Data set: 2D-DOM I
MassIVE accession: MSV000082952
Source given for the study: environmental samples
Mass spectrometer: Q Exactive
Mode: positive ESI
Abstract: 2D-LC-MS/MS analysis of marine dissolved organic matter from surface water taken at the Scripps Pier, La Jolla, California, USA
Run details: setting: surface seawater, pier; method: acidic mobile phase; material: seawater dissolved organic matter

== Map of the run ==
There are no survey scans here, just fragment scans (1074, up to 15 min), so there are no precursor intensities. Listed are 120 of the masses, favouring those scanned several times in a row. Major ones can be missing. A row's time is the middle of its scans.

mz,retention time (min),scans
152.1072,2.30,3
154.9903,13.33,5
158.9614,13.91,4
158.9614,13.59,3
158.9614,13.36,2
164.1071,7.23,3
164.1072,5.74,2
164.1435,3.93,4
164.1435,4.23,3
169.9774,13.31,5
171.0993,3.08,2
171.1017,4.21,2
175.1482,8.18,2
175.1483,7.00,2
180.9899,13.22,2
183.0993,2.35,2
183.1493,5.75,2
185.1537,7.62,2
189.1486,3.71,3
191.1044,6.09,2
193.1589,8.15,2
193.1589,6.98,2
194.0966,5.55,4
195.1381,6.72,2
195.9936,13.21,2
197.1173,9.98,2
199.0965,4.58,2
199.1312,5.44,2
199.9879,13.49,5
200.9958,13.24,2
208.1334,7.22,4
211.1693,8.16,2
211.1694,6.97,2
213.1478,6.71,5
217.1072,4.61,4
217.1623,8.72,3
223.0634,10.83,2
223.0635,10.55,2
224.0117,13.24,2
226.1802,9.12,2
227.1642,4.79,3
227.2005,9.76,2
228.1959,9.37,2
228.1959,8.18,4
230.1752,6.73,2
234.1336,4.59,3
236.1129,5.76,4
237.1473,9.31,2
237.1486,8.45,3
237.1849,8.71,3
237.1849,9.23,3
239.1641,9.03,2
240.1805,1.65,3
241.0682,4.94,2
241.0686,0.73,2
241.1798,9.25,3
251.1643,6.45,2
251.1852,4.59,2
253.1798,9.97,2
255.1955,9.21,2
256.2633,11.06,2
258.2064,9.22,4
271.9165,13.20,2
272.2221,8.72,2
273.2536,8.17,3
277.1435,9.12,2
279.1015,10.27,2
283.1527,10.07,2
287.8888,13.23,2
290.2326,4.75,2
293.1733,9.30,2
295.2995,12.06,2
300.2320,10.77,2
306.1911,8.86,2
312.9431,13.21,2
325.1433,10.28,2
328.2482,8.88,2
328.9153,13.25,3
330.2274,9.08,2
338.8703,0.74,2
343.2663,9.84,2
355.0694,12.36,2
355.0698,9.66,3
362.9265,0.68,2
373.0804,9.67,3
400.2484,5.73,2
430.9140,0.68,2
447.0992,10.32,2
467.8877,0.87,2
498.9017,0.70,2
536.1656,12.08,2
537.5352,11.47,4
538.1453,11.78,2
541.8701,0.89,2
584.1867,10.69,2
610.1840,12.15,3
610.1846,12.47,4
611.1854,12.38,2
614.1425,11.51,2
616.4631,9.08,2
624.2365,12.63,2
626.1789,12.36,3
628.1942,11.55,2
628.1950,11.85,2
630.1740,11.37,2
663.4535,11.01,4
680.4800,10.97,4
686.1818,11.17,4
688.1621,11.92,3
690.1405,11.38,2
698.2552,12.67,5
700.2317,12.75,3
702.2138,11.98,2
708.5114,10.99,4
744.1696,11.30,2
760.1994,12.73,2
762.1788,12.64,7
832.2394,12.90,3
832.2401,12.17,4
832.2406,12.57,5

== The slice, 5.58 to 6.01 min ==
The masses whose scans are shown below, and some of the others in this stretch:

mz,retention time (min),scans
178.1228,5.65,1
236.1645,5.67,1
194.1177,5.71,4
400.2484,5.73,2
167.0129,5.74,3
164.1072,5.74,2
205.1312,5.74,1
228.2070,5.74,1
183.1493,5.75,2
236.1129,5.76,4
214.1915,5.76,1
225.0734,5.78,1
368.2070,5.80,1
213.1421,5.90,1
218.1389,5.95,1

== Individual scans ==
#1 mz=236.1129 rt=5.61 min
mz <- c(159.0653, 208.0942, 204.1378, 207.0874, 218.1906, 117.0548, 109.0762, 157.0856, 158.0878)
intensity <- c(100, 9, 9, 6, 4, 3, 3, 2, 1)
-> Best structure, with high confidence: triacetin, CC(=O)OCC(COC(C)=O)OC(C)=O (C9H14O6, [M+NH4]+). Likely class: Glycerolipids.
Peak assignments: m/z 159.0653 C7H11O4+; m/z 207.0874 C8H15O6+
Ranked candidates for C9H14O6 [M+NH4]+: 0.97 triacetin, CC(=O)OCC(COC(C)=O)OC(C)=O; 0.03 other

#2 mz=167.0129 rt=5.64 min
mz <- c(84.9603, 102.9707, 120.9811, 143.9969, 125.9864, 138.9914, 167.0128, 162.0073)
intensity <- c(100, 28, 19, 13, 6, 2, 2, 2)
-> Likely inorganic or metal-containing ion.

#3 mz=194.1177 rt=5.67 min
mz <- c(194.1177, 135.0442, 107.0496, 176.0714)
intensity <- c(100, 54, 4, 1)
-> Composition C11H16NO2+; not identified further.
Peak assignments: m/z 107.0496 C7H7O+; m/z 135.0442 C8H7O2+; m/z 194.1177 C11H16NO2+ precursor

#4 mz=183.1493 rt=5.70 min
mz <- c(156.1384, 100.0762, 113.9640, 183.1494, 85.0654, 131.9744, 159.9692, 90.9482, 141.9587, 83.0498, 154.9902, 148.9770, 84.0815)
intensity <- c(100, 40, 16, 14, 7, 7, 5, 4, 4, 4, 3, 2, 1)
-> Ion C10H19N2O+, likely [M+H]+ of C10H18N2O; structure open.
Peak assignments: m/z 85.0654 C5H9O+; m/z 100.0762 C5H10NO+; m/z 156.1384 C9H18NO+; m/z 183.1494 C10H19N2O+ precursor

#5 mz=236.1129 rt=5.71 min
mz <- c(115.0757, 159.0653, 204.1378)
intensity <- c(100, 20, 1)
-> Composition C9H18NO6+; not identified further.
Peak assignments: m/z 115.0757 C6H11O2+; m/z 159.0653 C7H11O4+

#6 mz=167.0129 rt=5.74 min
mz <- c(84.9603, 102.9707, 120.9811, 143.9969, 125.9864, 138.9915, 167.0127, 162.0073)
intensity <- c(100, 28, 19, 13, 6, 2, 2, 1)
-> Likely inorganic or metal-containing ion.

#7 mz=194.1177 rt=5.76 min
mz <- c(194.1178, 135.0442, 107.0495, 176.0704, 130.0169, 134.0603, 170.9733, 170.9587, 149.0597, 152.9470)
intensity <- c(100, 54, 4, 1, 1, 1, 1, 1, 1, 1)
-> Composition C11H16NO2+; not identified further.
Peak assignments: m/z 107.0495 C7H7O+; m/z 135.0442 C8H7O2+; m/z 194.1178 C11H16NO2+ precursor

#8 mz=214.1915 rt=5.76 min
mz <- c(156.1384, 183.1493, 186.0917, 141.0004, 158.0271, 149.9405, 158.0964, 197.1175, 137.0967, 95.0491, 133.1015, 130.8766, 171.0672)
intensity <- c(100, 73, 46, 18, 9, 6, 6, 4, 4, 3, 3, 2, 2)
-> Losses from the precursor: CH5N to 183.1493. Small ions: 156.1384 C9H18NO+.

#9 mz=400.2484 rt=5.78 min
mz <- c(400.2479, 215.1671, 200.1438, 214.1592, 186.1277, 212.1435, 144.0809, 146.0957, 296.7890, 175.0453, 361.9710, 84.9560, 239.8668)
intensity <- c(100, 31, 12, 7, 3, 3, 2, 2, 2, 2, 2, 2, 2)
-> Tentative composition C24H34NO4+.
Peak assignments: m/z 144.0809 C10H10N+; m/z 146.0957 C10H12N+; m/z 186.1277 C13H16N+; m/z 200.1438 C14H18N+; m/z 212.1435 C15H18N+; m/z 214.1592 C15H20N+; m/z 215.1671 C15H21N+•; m/z 400.2479 C24H34NO4+ precursor

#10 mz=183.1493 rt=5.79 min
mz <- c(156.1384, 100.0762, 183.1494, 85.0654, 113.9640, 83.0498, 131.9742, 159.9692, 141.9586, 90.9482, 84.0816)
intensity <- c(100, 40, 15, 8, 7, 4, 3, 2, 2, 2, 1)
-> Ion C10H19N2O+, likely [M+H]+ of C10H18N2O; structure open.
Peak assignments: m/z 85.0654 C5H9O+; m/z 100.0762 C5H10NO+; m/z 156.1384 C9H18NO+; m/z 183.1494 C10H19N2O+ precursor

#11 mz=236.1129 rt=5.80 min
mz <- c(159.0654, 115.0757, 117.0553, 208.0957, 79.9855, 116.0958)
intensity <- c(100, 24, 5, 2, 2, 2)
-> Tentatively triacetin, CC(=O)OCC(COC(C)=O)OC(C)=O (C9H14O6, [M+NH4]+).
Peak assignments: m/z 115.0757 C6H11O2+; m/z 117.0553 C5H9O3+; m/z 159.0654 C7H11O4+
Ranked candidates for C9H14O6 [M+NH4]+: 0.61 triacetin, CC(=O)OCC(COC(C)=O)OC(C)=O; 0.39 other

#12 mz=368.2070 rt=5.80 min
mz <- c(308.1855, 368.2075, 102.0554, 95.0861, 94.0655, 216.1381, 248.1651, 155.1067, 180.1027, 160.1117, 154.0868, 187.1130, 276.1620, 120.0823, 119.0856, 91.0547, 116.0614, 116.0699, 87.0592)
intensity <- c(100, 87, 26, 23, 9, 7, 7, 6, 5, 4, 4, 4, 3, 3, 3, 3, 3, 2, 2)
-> Ion C19H30NO6+, likely [M+H]+ of C19H29NO6; structure open.
Peak assignments: m/z 94.0655 C6H8N+; m/z 95.0861 C7H11+; m/z 102.0554 C4H8NO2+; m/z 155.1067 C9H15O2+; m/z 160.1117 C11H14N+; m/z 180.1027 C10H14NO2+; m/z 216.1381 C14H18NO+; m/z 248.1651 C15H22NO2+; m/z 308.1855 C17H26NO4+; m/z 368.2075 C19H30NO6+ precursor

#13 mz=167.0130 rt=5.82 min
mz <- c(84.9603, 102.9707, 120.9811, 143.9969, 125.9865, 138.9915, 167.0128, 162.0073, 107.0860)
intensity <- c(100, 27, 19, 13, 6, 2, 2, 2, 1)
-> Likely inorganic or metal-containing ion.

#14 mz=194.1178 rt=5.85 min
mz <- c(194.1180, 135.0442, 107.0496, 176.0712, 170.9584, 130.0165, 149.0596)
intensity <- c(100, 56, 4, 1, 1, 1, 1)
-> Composition C11H16NO2+; not identified further.
Peak assignments: m/z 107.0496 C7H7O+; m/z 135.0442 C8H7O2+; m/z 194.1180 C11H16NO2+ precursor

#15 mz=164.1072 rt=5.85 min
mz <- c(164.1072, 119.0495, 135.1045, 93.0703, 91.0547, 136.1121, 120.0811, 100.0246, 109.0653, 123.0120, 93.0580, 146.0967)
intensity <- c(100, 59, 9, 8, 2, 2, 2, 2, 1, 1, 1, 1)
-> Ion C10H14NO+, likely [M+H]+ of C10H13NO; structure open. Likely class: Benzene and substituted derivatives.
Peak assignments: m/z 93.0703 C7H9+; m/z 119.0495 C8H7O+; m/z 135.1045 C9H13N+•; m/z 164.1072 C10H14NO+ precursor
Ranked candidates for C10H13NO [M+H]+: 0.17 N-ethyl-m-toluamide, CCNC(=O)c1cccc(C)c1; 0.06 n,n,3-trimethylbenzamide, Cc1cccc(C(=O)N(C)C)c1; 0.06 N,N,4-trimethylbenzamide, Cc1ccc(C(=O)N(C)C)cc1; 0.04 N-ethyl-4-methylbenzamide, CCNC(=O)c1ccc(C)cc1; 0.67 other

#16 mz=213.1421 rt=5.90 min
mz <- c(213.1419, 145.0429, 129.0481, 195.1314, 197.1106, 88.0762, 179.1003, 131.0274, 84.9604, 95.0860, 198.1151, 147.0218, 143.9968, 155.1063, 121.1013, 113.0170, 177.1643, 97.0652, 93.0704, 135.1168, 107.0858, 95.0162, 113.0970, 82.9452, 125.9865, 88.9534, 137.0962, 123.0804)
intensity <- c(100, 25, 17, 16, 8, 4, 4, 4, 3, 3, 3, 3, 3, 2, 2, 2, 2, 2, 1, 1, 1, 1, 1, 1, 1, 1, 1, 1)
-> Losses from the precursor: H2O to 195.1314. Small ions: 135.1168 C10H15+, 121.1013 C9H13+, 95.0860 C7H11+, 93.0704 C7H9+.

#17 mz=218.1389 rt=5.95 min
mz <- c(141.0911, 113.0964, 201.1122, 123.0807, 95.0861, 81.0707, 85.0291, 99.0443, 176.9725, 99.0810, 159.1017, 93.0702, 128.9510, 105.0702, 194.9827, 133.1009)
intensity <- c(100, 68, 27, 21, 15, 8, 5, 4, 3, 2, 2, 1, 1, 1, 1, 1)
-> Composition C10H20NO4+; not identified further.
Peak assignments: m/z 81.0707 C6H9+; m/z 85.0291 C4H5O2+; m/z 95.0861 C7H11+; m/z 99.0443 C5H7O2+; m/z 113.0964 C7H13O+; m/z 123.0807 C8H11O+; m/z 141.0911 C8H13O2+; m/z 201.1122 C10H17O4+

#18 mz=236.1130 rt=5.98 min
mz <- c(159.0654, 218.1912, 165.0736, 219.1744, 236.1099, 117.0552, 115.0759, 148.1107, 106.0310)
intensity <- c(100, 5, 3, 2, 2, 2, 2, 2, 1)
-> Tentatively triacetin, CC(=O)OCC(COC(C)=O)OC(C)=O (C9H14O6, [M+NH4]+).
Peak assignments: m/z 159.0654 C7H11O4+
Ranked candidates for C9H14O6 [M+NH4]+: 0.61 triacetin, CC(=O)OCC(COC(C)=O)OC(C)=O; 0.39 other

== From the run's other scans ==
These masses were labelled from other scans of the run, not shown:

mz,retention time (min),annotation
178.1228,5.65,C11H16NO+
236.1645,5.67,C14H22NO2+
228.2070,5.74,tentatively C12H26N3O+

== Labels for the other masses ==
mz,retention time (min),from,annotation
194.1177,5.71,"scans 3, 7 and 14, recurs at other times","C11H16NO2+ (perhaps background, or a peak's tail)"
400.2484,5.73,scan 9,tentatively C24H34NO4+
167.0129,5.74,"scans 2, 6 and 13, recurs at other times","probably an inorganic or metal-containing ion (perhaps background, or a peak's tail)"
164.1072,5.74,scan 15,probably C10H13NO [M+H]+
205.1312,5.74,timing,probably [M+Na]+ of the molecule that gives 183.1493 (C10H18N2O)
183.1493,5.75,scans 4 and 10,probably C10H18N2O [M+H]+
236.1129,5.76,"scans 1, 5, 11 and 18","triacetin, C9H14O6 [M+NH4]+"
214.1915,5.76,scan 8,unlabelled
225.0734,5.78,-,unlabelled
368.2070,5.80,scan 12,probably C19H29NO6 [M+H]+
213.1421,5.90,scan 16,unlabelled
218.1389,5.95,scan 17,C10H20NO4+

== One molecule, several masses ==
- At 5.75 min, 2 masses probably come from one molecule, C10H18N2O: 183.1493 [M+H]+ and 205.1312 [M+Na]+.